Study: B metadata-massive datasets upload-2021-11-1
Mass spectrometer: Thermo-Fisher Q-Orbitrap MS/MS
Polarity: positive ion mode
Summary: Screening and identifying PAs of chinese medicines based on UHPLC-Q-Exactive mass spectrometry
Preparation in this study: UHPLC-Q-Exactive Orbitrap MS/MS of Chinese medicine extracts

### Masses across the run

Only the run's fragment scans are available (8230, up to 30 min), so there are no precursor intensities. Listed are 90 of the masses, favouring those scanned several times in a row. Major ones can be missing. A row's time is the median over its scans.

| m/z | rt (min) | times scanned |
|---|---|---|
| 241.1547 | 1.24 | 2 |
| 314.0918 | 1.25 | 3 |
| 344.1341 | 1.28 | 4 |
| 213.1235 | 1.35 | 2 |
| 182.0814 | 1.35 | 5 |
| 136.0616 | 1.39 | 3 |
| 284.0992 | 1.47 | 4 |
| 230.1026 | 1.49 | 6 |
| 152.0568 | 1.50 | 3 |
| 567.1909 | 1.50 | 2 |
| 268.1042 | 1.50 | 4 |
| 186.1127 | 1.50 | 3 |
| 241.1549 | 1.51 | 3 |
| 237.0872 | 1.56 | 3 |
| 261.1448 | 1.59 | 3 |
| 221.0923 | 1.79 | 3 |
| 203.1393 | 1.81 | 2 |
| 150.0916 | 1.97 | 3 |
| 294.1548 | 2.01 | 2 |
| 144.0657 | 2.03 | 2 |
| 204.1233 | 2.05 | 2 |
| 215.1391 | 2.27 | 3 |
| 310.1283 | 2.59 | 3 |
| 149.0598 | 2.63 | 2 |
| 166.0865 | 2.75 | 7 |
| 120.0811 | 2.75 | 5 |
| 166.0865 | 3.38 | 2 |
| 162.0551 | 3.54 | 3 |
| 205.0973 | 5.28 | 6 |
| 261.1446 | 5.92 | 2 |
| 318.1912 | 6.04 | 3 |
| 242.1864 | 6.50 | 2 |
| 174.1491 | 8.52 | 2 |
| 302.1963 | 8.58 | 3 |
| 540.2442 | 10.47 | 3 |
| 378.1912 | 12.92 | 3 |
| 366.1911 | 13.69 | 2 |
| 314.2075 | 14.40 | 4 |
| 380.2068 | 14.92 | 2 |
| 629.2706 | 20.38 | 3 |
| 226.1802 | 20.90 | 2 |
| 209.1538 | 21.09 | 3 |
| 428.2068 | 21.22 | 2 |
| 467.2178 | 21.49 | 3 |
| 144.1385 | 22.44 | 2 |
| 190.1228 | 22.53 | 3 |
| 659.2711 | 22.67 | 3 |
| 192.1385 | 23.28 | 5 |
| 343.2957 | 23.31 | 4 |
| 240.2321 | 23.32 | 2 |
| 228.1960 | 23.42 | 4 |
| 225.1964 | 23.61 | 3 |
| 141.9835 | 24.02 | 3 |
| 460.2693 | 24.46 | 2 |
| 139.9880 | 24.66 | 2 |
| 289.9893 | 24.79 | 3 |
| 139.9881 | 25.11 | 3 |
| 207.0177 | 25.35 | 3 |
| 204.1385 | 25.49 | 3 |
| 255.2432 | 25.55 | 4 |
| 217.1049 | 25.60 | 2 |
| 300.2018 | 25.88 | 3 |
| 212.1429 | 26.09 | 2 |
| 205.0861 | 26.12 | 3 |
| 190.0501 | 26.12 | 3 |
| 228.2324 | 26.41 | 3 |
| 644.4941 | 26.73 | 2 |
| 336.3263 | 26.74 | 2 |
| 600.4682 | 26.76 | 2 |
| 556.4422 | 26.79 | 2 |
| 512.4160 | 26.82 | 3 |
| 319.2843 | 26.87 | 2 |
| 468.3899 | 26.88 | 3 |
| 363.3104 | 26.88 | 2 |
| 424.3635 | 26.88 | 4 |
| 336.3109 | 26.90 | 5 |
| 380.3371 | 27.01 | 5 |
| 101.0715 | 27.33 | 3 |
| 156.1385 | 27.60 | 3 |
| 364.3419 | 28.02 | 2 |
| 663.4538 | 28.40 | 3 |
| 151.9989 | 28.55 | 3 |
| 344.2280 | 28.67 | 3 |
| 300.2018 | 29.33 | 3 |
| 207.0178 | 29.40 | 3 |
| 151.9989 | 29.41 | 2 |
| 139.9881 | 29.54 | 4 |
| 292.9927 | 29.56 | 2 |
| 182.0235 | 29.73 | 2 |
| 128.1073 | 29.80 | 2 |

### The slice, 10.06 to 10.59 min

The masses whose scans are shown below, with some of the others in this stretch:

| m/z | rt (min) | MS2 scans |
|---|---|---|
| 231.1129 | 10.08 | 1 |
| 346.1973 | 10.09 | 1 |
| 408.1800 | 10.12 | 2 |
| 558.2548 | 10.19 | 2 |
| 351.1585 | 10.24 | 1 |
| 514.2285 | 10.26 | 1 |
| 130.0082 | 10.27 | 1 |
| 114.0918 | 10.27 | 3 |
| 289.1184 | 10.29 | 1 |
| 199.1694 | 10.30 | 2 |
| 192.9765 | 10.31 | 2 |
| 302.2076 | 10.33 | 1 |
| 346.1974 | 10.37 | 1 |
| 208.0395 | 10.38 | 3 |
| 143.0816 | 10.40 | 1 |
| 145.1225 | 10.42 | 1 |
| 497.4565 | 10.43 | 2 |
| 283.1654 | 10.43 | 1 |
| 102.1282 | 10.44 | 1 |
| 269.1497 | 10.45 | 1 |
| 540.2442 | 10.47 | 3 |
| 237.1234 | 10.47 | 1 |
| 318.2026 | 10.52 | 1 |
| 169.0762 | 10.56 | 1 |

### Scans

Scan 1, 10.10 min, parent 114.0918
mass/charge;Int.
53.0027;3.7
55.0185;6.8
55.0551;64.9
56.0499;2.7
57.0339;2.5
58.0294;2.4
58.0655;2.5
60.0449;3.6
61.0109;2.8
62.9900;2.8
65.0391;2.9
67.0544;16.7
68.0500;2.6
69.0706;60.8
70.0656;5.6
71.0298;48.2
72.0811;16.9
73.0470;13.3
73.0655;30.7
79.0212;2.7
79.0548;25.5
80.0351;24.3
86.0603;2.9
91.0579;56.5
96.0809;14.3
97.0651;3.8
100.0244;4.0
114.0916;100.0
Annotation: Composition C6H12NO+; not identified further.
Peak assignments: 114.0916: precursor; 97.0651: C6H9O+ (loss of NH3); 96.0809: C6H10N+ (loss of H2O); 86.0603: C4H8NO+ (loss of C2H4); 79.0548: C6H7+ (loss of H2O + NH3); 73.0655: C4H9O+ (loss of C2H3N); 72.0811: C4H10N+ (loss of C2H2O); 70.0656: C4H8N+ (loss of C2H4O); 69.0706: C5H9+ (loss of CH3NO); 68.0500: C4H6N+ (loss of C2H6O); 67.0544: C5H7+ (loss of CH5NO); 65.0391: C5H5+; 60.0449: C2H6NO+ (loss of C4H6); 56.0499: C3H6N+ (loss of C3H6O); 55.0551: C4H7+ (loss of C2H5NO); 55.0185: C3H3O+ (loss of C3H9N); 53.0027: C3HO+

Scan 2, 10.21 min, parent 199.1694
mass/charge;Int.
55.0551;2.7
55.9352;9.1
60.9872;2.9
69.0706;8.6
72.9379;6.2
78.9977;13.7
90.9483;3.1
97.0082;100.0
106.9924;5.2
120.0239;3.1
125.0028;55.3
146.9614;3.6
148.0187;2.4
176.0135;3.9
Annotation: Composition C12H23O2+; not identified further. Another ion of the same compound would help confirm this. Much of the strong signal is not assigned to this ion.

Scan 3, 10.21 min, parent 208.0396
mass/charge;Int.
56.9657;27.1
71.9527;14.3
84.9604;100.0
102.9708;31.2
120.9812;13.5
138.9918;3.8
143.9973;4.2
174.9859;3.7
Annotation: Reads as inorganic or metal-containing ion.

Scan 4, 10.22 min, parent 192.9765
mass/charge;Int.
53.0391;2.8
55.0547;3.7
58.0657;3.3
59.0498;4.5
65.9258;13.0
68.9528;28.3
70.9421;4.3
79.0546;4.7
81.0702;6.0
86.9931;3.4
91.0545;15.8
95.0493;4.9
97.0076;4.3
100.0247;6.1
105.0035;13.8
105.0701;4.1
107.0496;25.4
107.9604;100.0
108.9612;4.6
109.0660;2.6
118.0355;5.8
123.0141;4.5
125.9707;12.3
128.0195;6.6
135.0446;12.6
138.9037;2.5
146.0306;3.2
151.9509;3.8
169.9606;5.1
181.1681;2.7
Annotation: Formula: undetermined. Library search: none.

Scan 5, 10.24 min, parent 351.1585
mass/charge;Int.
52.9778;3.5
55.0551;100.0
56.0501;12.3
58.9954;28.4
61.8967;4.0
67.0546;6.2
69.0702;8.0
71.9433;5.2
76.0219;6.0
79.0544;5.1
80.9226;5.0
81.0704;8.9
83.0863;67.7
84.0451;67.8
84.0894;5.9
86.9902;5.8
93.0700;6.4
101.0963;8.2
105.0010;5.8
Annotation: Fragments with one fitting formula: 101.0963 C6H13O+, 93.0700 C7H9+, 81.0704 C6H9+, 79.0544 C6H7+, 69.0702 C5H9+, 67.0546 C5H7+, 56.0501 C3H6N+. Formula: undetermined. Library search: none.

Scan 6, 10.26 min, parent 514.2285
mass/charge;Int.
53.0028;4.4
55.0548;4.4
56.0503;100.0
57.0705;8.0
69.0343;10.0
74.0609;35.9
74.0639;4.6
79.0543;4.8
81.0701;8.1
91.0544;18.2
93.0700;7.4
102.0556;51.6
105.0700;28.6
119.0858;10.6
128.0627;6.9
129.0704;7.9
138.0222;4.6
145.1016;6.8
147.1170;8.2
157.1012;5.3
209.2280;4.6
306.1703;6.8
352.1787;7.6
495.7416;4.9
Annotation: Fragments with one fitting formula: 157.1012 C12H13+, 147.1170 C11H15+, 145.1016 C11H13+, 129.0704 C10H9+, 119.0858 C9H11+, 105.0700 C8H9+, 102.0556 C4H8NO2+, 93.0700 C7H9+, 91.0544 C7H7+, 81.0701 C6H9+, 57.0705 C4H9+. Commonly read as 91.0544 (benzyl or tropylium), though other structures fit. Formula: undetermined. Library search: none.

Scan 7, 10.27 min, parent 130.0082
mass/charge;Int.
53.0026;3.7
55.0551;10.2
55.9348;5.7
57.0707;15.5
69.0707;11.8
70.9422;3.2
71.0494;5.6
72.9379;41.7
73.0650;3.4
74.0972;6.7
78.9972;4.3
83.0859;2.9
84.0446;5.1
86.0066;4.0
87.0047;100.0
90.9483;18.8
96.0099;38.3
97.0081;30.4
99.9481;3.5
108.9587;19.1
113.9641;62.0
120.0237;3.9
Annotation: Formula: undetermined. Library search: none.

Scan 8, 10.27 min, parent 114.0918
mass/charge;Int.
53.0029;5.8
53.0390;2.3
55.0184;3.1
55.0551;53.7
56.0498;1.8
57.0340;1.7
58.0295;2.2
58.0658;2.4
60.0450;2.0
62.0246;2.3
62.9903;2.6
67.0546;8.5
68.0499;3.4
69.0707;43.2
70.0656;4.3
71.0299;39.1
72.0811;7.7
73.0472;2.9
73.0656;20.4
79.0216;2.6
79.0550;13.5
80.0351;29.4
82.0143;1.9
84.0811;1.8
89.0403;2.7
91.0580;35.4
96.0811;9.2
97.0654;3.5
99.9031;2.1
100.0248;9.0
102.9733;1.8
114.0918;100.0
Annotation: Composition C6H12NO+; not identified further.
Peak assignments: 114.0918: precursor; 97.0654: C6H9O+ (loss of NH3); 96.0811: C6H10N+ (loss of H2O); 79.0550: C6H7+ (loss of H2O + NH3); 73.0656: C4H9O+ (loss of C2H3N); 72.0811: C4H10N+ (loss of C2H2O); 70.0656: C4H8N+ (loss of C2H4O); 69.0707: C5H9+ (loss of CH3NO); 68.0499: C4H6N+ (loss of C2H6O); 67.0546: C5H7+ (loss of CH5NO); 58.0658: C3H8N+ (loss of C3H4O); 58.0295: C2H4NO+ (loss of C4H8); 55.0551: C4H7+ (loss of C2H5NO); 55.0184: C3H3O+ (loss of C3H9N); 53.0390: C4H5+ (loss of C2H7NO); 53.0029: C3HO+

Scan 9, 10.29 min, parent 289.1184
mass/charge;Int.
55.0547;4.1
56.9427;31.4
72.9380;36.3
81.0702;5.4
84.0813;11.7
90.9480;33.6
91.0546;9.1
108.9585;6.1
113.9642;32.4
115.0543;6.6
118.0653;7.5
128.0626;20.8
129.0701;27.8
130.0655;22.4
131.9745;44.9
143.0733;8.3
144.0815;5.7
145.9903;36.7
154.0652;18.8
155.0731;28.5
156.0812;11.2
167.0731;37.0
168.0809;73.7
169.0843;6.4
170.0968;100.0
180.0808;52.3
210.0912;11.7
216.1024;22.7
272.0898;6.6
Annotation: [M+H]+ of C15H16N2O4; a weak lead is O=C(O)CCC1NC(C(=O)O)Cc2c1[nH]c1ccccc21 or something close to it. Likely class: Harmala alkaloids.
Peak assignments: 216.1024: C13H14NO2+ (loss of C2H3NO2); 210.0912: C14H12NO+ (loss of CH5NO3); 180.0808: C13H10N+; 170.0968: C12H12N+; 168.0809: C12H10N+; 167.0731: C12H9N+•; 156.0812: C11H10N+; 155.0731: C11H9N+•; 154.0652: C11H8N+; 144.0815: C10H10N+; 130.0655: C9H8N+; 129.0701: C10H9+; 128.0626: C10H8+•; 118.0653: C8H8N+; 115.0543: C9H7+; 91.0546: C7H7+; 84.0813: C5H10N+; 81.0702: C6H9+; 55.0547: C4H7+
Possible structures for C15H16N2O4 [M+H]+ (probability): O=C(O)CCC1NC(C(=O)O)Cc2c1[nH]c1ccccc21, p=37%; O=C(O)CCC1(C(=O)O)NCCc2c1[nH]c1ccccc21, p=7%; none of these, p=56%

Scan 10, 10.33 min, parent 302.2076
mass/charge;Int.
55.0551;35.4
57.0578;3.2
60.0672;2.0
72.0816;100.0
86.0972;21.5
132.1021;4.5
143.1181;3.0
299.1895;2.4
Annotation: C14H28N3O4+; most likely C14H27N3O4 as [M+H]+. No structure assigned. Likely class: Polypeptides.
Peak assignments: 132.1021: C6H14NO2+; 86.0972: C5H12N+; 72.0816: C4H10N+; 55.0551: C4H7+

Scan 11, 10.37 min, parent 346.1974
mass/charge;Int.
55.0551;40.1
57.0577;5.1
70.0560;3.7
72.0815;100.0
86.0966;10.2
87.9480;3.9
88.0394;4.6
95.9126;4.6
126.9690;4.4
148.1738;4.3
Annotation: C15H28N3O6+; most likely C15H27N3O6 as [M+H]+. No structure assigned. Likely class: Polypeptides.
Peak assignments: 88.0394: C3H6NO2+; 86.0966: C5H12N+; 72.0815: C4H10N+; 55.0551: C4H7+

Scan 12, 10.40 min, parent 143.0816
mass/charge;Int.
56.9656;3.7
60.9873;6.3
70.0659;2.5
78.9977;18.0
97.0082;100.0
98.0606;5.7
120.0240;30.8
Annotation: Tentative composition C6H11N2O2+. Much of the strong signal is not assigned to this ion.

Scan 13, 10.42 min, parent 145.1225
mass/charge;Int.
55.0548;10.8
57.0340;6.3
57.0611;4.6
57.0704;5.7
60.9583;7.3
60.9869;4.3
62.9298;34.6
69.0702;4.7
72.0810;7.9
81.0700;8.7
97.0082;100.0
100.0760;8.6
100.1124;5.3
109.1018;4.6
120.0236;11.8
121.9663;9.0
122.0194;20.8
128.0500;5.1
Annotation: C8H17O2+; most likely C8H16O2 as [M+H]+. No structure assigned. Much of the strong signal is not assigned to this ion.

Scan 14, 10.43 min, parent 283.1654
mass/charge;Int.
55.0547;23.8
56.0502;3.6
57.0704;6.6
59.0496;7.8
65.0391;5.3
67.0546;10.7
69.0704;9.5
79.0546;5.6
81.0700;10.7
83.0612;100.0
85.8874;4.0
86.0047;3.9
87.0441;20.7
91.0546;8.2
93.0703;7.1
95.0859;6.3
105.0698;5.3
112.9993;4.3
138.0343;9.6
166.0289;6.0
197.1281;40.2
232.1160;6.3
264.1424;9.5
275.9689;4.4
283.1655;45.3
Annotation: Fragments with one fitting formula: 105.0698 C8H9+, 95.0859 C7H11+, 93.0703 C7H9+, 91.0546 C7H7+, 87.0441 C4H7O2+, 81.0700 C6H9+, 79.0546 C6H7+, 69.0704 C5H9+, 67.0546 C5H7+, 65.0391 C5H5+, 59.0496 C3H7O+, 57.0704 C4H9+, 55.0547 C4H7+. Formula: undetermined. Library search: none.

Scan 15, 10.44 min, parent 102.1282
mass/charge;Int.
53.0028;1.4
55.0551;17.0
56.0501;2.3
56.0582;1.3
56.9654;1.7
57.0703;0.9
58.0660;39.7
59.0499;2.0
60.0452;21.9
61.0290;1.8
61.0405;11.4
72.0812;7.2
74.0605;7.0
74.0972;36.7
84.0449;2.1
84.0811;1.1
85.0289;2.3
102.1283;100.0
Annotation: Tentatively Triethylamine, CCN(CC)CC (C6H15N, [M+H]+). Likely class: Organonitrogen compounds.
Peak assignments: 102.1283: precursor; 74.0972: C4H12N+ (loss of C2H4); 72.0812: C4H10N+ (loss of C2H6); 58.0660: C3H8N+ (loss of C3H8); 55.0551: C4H7+
Possible structures for C6H15N [M+H]+ (probability): Triethylamine, CCN(CC)CC, p=57%; none of these, p=43%

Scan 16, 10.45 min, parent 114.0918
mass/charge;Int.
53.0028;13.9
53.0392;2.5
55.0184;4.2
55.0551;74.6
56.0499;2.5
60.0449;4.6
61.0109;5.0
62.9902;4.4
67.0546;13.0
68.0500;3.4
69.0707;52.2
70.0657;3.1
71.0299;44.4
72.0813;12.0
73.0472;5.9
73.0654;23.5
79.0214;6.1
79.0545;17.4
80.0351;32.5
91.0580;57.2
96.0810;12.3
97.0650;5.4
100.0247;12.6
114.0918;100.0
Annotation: Composition C6H12NO+; not identified further.
Peak assignments: 114.0918: precursor; 97.0650: C6H9O+ (loss of NH3); 96.0810: C6H10N+ (loss of H2O); 79.0545: C6H7+ (loss of H2O + NH3); 73.0654: C4H9O+ (loss of C2H3N); 72.0813: C4H10N+ (loss of C2H2O); 70.0657: C4H8N+ (loss of C2H4O); 69.0707: C5H9+ (loss of CH3NO); 68.0500: C4H6N+ (loss of C2H6O); 67.0546: C5H7+ (loss of CH5NO); 60.0449: C2H6NO+ (loss of C4H6); 55.0551: C4H7+ (loss of C2H5NO); 55.0184: C3H3O+ (loss of C3H9N); 53.0028: C3HO+

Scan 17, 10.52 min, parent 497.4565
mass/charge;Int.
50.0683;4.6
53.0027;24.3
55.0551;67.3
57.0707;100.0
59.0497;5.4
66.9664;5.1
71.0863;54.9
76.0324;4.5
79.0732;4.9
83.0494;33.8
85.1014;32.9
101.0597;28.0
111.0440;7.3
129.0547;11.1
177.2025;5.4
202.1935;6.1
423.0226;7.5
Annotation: Tentative composition C31H61O4+. Likely class: Fatty Acyls.
Peak assignments: 129.0547: C6H9O3+; 111.0440: C6H7O2+; 101.0597: C5H9O2+; 85.1014: C6H13+; 83.0494: C5H7O+; 71.0863: C5H11+; 59.0497: C3H7O+; 57.0707: C4H9+; 55.0551: C4H7+; 53.0027: C3HO+

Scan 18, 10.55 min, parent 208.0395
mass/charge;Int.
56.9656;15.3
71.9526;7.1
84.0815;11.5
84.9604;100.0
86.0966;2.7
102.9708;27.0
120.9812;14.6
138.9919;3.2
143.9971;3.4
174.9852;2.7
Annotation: Reads as inorganic or metal-containing ion.

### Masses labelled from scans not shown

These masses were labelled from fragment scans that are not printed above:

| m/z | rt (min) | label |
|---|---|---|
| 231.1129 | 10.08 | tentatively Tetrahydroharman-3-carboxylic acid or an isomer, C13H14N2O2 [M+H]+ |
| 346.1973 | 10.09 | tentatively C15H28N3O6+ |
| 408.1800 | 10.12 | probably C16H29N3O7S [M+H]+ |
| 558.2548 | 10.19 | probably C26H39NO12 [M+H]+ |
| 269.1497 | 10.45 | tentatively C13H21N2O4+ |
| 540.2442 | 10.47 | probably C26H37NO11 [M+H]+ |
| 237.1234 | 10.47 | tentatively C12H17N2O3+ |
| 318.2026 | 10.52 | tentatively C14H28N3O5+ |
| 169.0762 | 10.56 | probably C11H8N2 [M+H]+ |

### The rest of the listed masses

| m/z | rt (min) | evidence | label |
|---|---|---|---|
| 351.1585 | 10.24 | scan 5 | unknown |
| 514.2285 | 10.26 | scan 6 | unknown |
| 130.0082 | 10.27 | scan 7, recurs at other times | unknown (perhaps background, or a peak's tail) |
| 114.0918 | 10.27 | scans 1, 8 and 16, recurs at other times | C6H12NO+ (perhaps background, or a peak's tail) |
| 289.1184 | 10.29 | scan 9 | tentatively O=C(O)CCC1NC(C(=O)O)Cc2c1[nH]c1ccccc21 or an isomer, C15H16N2O4 [M+H]+ |
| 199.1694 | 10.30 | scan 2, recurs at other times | probably C12H23O2+ (the spectrum may be mixed) (perhaps background, or a peak's tail) |
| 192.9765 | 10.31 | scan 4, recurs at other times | unknown (perhaps background, or a peak's tail) |
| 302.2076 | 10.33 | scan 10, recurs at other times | probably C14H27N3O4 [M+H]+ (perhaps background, or a peak's tail) |
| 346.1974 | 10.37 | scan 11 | probably C15H27N3O6 [M+H]+ |
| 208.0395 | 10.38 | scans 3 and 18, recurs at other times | probably an inorganic or metal-containing ion (perhaps background, or a peak's tail) |
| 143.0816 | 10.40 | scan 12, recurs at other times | tentatively C6H11N2O2+ (the spectrum may be mixed) (perhaps background, or a peak's tail) |
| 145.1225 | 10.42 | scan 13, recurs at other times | probably C8H16O2 [M+H]+ (the spectrum may be mixed) (perhaps background, or a peak's tail) |
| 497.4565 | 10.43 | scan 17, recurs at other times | tentatively C31H61O4+ (perhaps background, or a peak's tail) |
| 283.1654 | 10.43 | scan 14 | unknown |
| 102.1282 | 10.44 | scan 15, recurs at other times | tentatively Triethylamine, C6H15N [M+H]+, usually a lab contaminant (perhaps background, or a peak's tail) |